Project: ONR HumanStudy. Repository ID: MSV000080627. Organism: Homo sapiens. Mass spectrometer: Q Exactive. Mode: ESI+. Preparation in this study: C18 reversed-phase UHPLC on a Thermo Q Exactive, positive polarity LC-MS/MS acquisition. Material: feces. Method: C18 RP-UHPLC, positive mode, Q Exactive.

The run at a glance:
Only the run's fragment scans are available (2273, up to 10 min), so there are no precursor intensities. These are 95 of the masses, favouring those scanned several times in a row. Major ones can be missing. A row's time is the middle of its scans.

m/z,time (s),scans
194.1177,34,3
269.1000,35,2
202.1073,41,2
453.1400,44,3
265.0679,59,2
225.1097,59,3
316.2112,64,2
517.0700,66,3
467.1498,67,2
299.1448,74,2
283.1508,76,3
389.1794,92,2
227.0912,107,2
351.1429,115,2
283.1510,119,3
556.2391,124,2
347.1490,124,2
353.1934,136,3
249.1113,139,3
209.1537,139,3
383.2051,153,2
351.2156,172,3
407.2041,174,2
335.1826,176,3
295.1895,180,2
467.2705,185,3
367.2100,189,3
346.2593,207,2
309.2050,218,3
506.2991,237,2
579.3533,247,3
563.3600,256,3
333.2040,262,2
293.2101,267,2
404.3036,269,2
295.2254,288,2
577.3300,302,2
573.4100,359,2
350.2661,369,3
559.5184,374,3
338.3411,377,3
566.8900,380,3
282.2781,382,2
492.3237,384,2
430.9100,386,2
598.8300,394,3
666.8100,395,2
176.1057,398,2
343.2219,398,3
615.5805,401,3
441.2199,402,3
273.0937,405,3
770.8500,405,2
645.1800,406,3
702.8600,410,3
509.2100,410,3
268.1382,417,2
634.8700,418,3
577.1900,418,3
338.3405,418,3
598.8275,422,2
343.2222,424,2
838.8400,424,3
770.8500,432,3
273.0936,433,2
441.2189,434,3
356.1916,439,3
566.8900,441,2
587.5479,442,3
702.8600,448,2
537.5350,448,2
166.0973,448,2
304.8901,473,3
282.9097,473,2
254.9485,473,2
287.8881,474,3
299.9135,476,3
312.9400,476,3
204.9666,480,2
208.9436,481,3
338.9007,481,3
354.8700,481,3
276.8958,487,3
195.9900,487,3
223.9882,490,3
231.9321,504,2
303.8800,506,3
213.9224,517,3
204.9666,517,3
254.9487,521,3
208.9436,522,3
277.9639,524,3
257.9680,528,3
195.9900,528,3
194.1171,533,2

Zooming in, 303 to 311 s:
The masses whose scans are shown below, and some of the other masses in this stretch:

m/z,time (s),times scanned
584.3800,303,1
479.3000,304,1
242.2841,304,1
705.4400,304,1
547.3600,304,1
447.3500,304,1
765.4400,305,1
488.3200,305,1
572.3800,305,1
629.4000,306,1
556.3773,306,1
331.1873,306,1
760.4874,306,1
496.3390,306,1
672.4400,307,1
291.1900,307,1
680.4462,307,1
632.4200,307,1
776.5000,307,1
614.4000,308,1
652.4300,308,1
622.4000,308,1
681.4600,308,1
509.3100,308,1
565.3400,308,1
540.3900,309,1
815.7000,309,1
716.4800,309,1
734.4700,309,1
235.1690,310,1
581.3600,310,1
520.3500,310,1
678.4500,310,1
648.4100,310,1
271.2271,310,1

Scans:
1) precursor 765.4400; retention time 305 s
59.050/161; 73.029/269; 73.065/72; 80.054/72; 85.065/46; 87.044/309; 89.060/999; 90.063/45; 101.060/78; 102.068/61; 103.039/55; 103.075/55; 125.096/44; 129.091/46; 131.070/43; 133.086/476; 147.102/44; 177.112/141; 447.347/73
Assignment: Likely formula C39H66O13 ([M+Na]+, ion C39H66NaO13+). A better scan would help confirm this. Estimated probability 0.75.
Fragment ions:
- 59.050 = C3H7O+
- 73.029 = C3H5O2+
- 73.065 = C4H9O+
- 85.065 = C5H9O+
- 87.044 = C4H7O2+
- 89.060 = C4H9O2+
- 101.060 = C5H9O2+
- 103.039 = C4H7O3+
- 103.075 = C5H11O2+
- 129.091 = C7H13O2+
- 131.070 = C6H11O3+
- 133.086 = C6H13O3+
- 147.102 = C7H15O3+
- 177.112 = C8H17O4+

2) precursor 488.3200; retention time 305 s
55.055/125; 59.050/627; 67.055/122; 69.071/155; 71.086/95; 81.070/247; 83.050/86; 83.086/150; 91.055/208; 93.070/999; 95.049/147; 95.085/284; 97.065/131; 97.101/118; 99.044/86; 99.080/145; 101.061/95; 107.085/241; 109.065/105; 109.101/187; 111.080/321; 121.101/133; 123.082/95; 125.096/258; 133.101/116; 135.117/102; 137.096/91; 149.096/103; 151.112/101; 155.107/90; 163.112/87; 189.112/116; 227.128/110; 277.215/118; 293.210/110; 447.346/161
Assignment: Tentative composition C25H46NO8+. This ion alone may not settle the call. Estimated probability 0.53.
Fragment ions:
- 55.055 = C4H7+
- 59.050 = C3H7O+
- 67.055 = C5H7+
- 69.071 = C5H9+
- 71.086 = C5H11+
- 81.070 = C6H9+
- 83.050 = C5H7O+
- 83.086 = C6H11+
- 91.055 = C7H7+
- 93.070 = C7H9+
- 95.049 = C6H7O+
- 95.085 = C7H11+
- 97.065 = C6H9O+
- 97.101 = C7H13+
- 99.044 = C5H7O2+
- 99.080 = C6H11O+
- 101.061 = C5H9O2+
- 107.085 = C8H11+
- 109.065 = C7H9O+
- 109.101 = C8H13+
- 111.080 = C7H11O+
- 121.101 = C9H13+
- 123.082 = C8H11O+
- 133.101 = C10H13+
- 135.117 = C10H15+
- 137.096 = C9H13O+
- 149.096 = C10H13O+
- 151.112 = C10H15O+
- 155.107 = C9H15O2+
- 163.112 = C11H15O+
- 189.112 = C9H17O4+
- 227.128 = C12H19O4+
- 277.215 = C18H29O2+
- 293.210 = C18H29O3+

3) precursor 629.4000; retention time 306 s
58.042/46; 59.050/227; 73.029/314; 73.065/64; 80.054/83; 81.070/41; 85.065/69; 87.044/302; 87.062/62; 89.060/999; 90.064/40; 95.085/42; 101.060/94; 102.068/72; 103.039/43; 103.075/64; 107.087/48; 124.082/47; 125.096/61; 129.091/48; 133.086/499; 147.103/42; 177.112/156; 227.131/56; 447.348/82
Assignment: Tentative composition C32H57N2O10+. This ion alone may not settle the call. Estimated probability 0.83.
Fragment ions:
- 59.050 = C3H7O+
- 73.029 = C3H5O2+
- 73.065 = C4H9O+
- 81.070 = C6H9+
- 85.065 = C5H9O+
- 87.044 = C4H7O2+
- 89.060 = C4H9O2+
- 95.085 = C7H11+
- 101.060 = C5H9O2+
- 103.039 = C4H7O3+
- 103.075 = C5H11O2+
- 107.087 = C8H11+
- 129.091 = C7H13O2+
- 133.086 = C6H13O3+
- 177.112 = C8H17O4+
- 447.348 = C28H47O4+

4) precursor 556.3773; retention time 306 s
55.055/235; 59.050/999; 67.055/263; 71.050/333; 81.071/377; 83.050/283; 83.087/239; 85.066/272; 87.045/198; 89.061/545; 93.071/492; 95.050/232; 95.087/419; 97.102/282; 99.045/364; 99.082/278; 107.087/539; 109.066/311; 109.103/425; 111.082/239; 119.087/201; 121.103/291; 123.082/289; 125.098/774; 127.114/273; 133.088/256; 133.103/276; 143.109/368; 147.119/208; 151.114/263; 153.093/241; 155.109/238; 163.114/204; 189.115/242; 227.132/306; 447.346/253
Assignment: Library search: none. No formula scored well. Low-mass fragments fit 111.082 C7H11O+, 107.087 C8H11+, 99.082 C6H11O+, 99.045 C5H7O2+, 97.102 C7H13+, 95.087 C7H11+, 95.050 C6H7O+, 93.071 C7H9+, 89.061 C4H9O2+, 87.045 C4H7O2+, 85.066 C5H9O+, 83.087 C6H11+, 83.050 C5H7O+, 81.071 C6H9+, 71.050 C4H7O+, 67.055 C5H7+, 59.050 C3H7O+, 55.055 C4H7+. Commonly read as 89.061 (polyethylene glycol unit), though other structures fit.

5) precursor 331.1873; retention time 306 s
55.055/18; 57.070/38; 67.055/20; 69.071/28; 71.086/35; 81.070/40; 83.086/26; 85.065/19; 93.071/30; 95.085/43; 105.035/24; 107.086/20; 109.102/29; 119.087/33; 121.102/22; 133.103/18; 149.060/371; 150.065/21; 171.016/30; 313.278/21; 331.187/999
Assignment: [M+Na]+ of C18H28O4; best candidate, uncertain: 2-(2-heptoxyethoxy)ethyl benzoate, CCCCCCCOCCOCCOC(=O)c1ccccc1. A better scan would help confirm this. Estimated probability 0.60.
Structure candidates for C18H28O4 [M+Na]+, most likely first:
- 2-(2-heptoxyethoxy)ethyl benzoate, CCCCCCCOCCOCCOC(=O)c1ccccc1, p=0.60
- not listed, p=0.40
Fragment ions:
- 55.055 = C4H7+
- 57.070 = C4H9+
- 67.055 = C5H7+
- 69.071 = C5H9+
- 71.086 = C5H11+
- 81.070 = C6H9+
- 83.086 = C6H11+
- 85.065 = C5H9O+
- 93.071 = C7H9+
- 95.085 = C7H11+
- 105.035 = C7H5O+
- 107.086 = C8H11+
- 109.102 = C8H13+
- 119.087 = C9H11+
- 121.102 = C9H13+
- 149.060 = C9H9O2+
- 331.187 = precursor

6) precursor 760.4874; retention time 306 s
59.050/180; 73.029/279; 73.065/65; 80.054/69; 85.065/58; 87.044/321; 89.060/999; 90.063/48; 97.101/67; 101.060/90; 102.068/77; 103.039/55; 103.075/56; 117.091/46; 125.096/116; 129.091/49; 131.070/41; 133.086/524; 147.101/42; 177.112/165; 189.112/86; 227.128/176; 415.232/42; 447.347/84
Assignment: Comes out with scan 1, and together they fit one molecule, C39H66O13, as [M+Na]+ there and [M+NH4]+ here. The ion is then C39H70NO13+.
Fragment ions:
- 59.050 = C3H7O+
- 73.029 = C3H5O2+
- 73.065 = C4H9O+
- 85.065 = C5H9O+
- 87.044 = C4H7O2+
- 89.060 = C4H9O2+
- 97.101 = C7H13+
- 101.060 = C5H9O2+
- 103.039 = C4H7O3+
- 103.075 = C5H11O2+
- 117.091 = C6H13O2+
- 129.091 = C7H13O2+
- 131.070 = C6H11O3+
- 133.086 = C6H13O3+
- 147.101 = C7H15O3+
- 177.112 = C8H17O4+
- 189.112 = C9H17O4+
- 227.128 = C12H19O4+
- 415.232 = C21H35O8+
- 447.347 = C28H47O4+

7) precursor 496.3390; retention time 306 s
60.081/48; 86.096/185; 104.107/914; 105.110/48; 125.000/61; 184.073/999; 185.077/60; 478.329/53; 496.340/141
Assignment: Fragments are those of a lysophosphatidylcholine. Mass fits LPC 16:0, C24H50NO7P, as [M+H]+. Branching and the place of the chain on the backbone are not determined.
Fragment ions:
- 60.081 = C3H10N+
- 86.096 = C5H12N+
- 104.107 = C5H14NO+
- 125.000 = C2H6O4P+
- 184.073 = C5H15NO4P+
- 478.329 = C24H49NO6P+ (H2O lost)
- 496.340 = precursor

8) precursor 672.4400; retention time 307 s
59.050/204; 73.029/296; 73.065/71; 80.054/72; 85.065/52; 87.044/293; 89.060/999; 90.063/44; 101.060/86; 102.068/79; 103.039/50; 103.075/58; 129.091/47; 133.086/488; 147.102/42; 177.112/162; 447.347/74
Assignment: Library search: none. No formula scored well. Low-mass fragments fit 103.039 C4H7O3+, 89.060 C4H9O2+, 87.044 C4H7O2+, 73.029 C3H5O2+, 59.050 C3H7O+. Commonly read as 89.060 (polyethylene glycol unit), though other structures fit.

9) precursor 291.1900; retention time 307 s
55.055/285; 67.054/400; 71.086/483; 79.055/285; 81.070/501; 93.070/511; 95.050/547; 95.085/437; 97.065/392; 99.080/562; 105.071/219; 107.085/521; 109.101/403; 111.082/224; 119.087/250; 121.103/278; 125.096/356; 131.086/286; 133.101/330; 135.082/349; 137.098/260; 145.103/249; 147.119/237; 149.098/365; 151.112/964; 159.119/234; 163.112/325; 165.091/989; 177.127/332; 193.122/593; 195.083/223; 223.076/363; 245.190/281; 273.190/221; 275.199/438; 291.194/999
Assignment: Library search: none. No formula scored well. Low-mass fragments fit 133.101 C10H13+, 131.086 C10H11+, 121.103 C9H13+, 111.082 C7H11O+, 109.101 C8H13+, 105.071 C8H9+, 93.070 C7H9+, 81.070 C6H9+, 79.055 C6H7+, 71.086 C5H11+, 67.054 C5H7+, 55.055 C4H7+.

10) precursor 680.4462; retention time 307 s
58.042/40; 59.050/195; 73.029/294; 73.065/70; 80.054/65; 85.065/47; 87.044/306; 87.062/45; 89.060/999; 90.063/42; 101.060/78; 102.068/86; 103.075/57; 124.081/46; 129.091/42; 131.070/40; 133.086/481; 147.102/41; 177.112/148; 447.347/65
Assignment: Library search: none. Candidate ion formulas, none certain: C34H67NO10P+, score 0.13. Low-mass fragments fit 89.060 C4H9O2+, 87.044 C4H7O2+, 73.029 C3H5O2+, 59.050 C3H7O+. Commonly read as 89.060 (polyethylene glycol unit), though other structures fit.

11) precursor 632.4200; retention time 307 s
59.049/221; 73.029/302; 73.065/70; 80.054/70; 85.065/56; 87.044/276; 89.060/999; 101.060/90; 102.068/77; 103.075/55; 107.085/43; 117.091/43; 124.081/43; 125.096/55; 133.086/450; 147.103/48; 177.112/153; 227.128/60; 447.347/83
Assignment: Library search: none. No formula scored well. Low-mass fragments fit 89.060 C4H9O2+, 87.044 C4H7O2+, 73.029 C3H5O2+, 59.049 C3H7O+. Commonly read as 89.060 (polyethylene glycol unit), though other structures fit.

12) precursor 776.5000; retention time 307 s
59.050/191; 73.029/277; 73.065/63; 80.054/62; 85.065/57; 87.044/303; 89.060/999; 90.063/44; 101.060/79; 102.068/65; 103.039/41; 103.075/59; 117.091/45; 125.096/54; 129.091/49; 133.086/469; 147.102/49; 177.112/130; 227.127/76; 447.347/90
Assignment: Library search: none. No formula scored well. Low-mass fragments fit 89.060 C4H9O2+, 87.044 C4H7O2+, 73.029 C3H5O2+, 59.050 C3H7O+. Commonly read as 89.060 (polyethylene glycol unit), though other structures fit.

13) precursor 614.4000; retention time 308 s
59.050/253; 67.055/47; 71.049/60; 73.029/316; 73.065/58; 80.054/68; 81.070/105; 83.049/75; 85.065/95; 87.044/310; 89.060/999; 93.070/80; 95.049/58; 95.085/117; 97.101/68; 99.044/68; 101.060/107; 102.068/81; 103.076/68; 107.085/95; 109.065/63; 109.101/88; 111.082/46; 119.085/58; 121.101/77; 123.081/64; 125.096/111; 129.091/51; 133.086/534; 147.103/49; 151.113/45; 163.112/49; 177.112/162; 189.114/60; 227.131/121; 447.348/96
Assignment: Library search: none. No formula scored well. Low-mass fragments fit 121.101 C9H13+, 119.085 C9H11+, 109.101 C8H13+, 107.085 C8H11+, 103.076 C5H11O2+, 97.101 C7H13+, 89.060 C4H9O2+, 87.044 C4H7O2+, 81.070 C6H9+, 73.029 C3H5O2+, 59.050 C3H7O+. Commonly read as 89.060 (polyethylene glycol unit), though other structures fit.

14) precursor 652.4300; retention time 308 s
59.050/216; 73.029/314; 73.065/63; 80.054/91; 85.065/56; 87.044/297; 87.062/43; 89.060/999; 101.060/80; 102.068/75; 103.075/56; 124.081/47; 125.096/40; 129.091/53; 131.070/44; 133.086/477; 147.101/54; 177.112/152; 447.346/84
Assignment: Tentative composition C32H62NO12+. This spectrum alone may not be enough to confirm it. Estimated probability 0.55.
Structure candidates for C32H58O12 [M+NH4]+, most likely first:
- CC(C)(C)c1ccc(OCCOCCOCCOCCOCCOCCOCCOCCOCCOCCOCCO)cc1 (in silico), p=0.10
- not listed, p=0.90
Fragment ions:
- 59.050 = C3H7O+
- 73.029 = C3H5O2+
- 73.065 = C4H9O+
- 85.065 = C5H9O+
- 87.044 = C4H7O2+
- 89.060 = C4H9O2+
- 101.060 = C5H9O2+
- 103.075 = C5H11O2+
- 129.091 = C7H13O2+
- 131.070 = C6H11O3+
- 133.086 = C6H13O3+
- 147.101 = C7H15O3+
- 177.112 = C8H17O4+

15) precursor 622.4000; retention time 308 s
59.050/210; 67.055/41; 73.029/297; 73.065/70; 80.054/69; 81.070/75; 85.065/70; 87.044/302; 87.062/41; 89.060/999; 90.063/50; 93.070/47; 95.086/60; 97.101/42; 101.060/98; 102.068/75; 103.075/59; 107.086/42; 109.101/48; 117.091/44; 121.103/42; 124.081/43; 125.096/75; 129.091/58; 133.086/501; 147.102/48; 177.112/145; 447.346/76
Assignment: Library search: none. No formula scored well. Low-mass fragments fit 95.086 C7H11+, 89.060 C4H9O2+, 87.044 C4H7O2+, 81.070 C6H9+, 73.029 C3H5O2+, 59.050 C3H7O+. Commonly read as 89.060 (polyethylene glycol unit), though other structures fit.

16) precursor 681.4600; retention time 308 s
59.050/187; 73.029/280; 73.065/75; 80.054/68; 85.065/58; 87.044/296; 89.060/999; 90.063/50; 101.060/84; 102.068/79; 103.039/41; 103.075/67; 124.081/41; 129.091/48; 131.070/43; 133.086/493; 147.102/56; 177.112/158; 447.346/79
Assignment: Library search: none. No formula scored well. Low-mass fragments fit 89.060 C4H9O2+, 87.044 C4H7O2+, 73.029 C3H5O2+, 59.050 C3H7O+. Commonly read as 89.060 (polyethylene glycol unit), though other structures fit.

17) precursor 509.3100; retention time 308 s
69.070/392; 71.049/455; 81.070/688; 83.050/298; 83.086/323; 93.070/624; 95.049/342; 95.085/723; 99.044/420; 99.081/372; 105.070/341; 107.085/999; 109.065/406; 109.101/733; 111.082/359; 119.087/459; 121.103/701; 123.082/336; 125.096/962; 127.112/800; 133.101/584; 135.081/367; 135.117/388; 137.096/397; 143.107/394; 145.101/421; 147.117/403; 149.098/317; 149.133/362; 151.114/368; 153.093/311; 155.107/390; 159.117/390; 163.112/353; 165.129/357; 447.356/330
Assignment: Tentative composition C26H46NaO8+. This ion alone may not settle the call. Estimated probability 0.70.
Fragment ions:
- 69.070 = C5H9+
- 71.049 = C4H7O+
- 81.070 = C6H9+
- 83.050 = C5H7O+
- 83.086 = C6H11+
- 93.070 = C7H9+
- 95.049 = C6H7O+
- 95.085 = C7H11+
- 99.044 = C5H7O2+
- 99.081 = C6H11O+
- 105.070 = C8H9+
- 107.085 = C8H11+
- 109.065 = C7H9O+
- 109.101 = C8H13+
- 111.082 = C7H11O+
- 119.087 = C9H11+
- 121.103 = C9H13+
- 123.082 = C8H11O+
- 127.112 = C8H15O+
- 133.101 = C10H13+
- 135.081 = C9H11O+
- 135.117 = C10H15+
- 137.096 = C9H13O+
- 143.107 = C8H15O2+
- 145.101 = C11H13+
- 147.117 = C11H15+
- 149.133 = C11H17+
- 155.107 = C9H15O2+
- 159.117 = C12H15+
- 163.112 = C11H15O+

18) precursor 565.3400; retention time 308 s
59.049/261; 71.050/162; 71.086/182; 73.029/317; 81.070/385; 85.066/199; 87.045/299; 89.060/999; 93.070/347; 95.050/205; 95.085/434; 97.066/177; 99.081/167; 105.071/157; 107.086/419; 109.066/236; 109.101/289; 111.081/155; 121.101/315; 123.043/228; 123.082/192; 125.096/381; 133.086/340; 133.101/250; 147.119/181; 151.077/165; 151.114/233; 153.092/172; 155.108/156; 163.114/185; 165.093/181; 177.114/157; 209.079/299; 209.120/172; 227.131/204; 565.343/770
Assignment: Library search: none. No formula scored well. Low-mass fragments fit 133.101 C10H13+, 123.082 C8H11O+, 121.101 C9H13+, 109.066 C7H9O+, 107.086 C8H11+, 89.060 C4H9O2+, 87.045 C4H7O2+, 81.070 C6H9+, 73.029 C3H5O2+, 71.086 C5H11+, 59.049 C3H7O+. Commonly read as 89.060 (polyethylene glycol unit), though other structures fit.

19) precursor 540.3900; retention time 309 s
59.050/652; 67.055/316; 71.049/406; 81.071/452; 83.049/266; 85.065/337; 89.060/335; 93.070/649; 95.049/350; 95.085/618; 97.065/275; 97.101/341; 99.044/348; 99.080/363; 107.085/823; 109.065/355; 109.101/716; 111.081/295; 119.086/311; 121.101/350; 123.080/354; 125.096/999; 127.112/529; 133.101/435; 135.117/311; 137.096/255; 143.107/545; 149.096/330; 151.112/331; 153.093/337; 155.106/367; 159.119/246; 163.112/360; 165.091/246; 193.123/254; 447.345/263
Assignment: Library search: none. Candidate ion formulas, none certain: C30H54NO7+, score 0.36. Low-mass fragments fit 135.117 C10H15+, 133.101 C10H13+, 121.101 C9H13+, 119.086 C9H11+, 109.101 C8H13+, 97.101 C7H13+, 89.060 C4H9O2+, 81.071 C6H9+, 67.055 C5H7+, 59.050 C3H7O+. Commonly read as 89.060 (polyethylene glycol unit), though other structures fit.

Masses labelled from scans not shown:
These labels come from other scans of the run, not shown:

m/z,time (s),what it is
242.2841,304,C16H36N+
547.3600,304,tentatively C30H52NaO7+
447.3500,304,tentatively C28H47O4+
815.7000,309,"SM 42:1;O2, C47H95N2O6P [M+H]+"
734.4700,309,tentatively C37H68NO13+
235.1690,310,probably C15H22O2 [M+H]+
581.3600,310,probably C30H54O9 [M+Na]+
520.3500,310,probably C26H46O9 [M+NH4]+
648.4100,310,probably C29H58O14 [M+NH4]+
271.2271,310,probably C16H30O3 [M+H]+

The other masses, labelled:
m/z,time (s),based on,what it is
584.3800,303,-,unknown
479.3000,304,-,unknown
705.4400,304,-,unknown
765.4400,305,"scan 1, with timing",probably [M+Na]+ of the molecule that gives 760.4874 (C39H66O13)
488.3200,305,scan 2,tentatively C25H46NO8+
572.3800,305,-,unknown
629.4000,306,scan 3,tentatively C32H57N2O10+
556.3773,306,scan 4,unknown
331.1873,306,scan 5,"tentatively 2-(2-heptoxyethoxy)ethyl benzoate, C18H28O4 [M+Na]+, usually a lab contaminant"
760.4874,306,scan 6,probably C39H66O13 [M+NH4]+
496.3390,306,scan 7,"LPC 16:0, C24H50NO7P [M+H]+"
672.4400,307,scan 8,unknown
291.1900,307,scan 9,unknown
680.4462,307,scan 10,unknown
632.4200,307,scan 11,unknown
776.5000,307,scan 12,unknown
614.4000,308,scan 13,unknown
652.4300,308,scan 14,tentatively C32H62NO12+
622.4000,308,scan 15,unknown
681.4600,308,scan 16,unknown
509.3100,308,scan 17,tentatively C26H46NaO8+
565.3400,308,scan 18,unknown
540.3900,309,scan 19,unknown
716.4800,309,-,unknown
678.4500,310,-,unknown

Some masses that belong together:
- At 306 s, 2 masses probably come from one molecule, C39H66O13: 760.4874 [M+NH4]+ and 765.4400 [M+Na]+.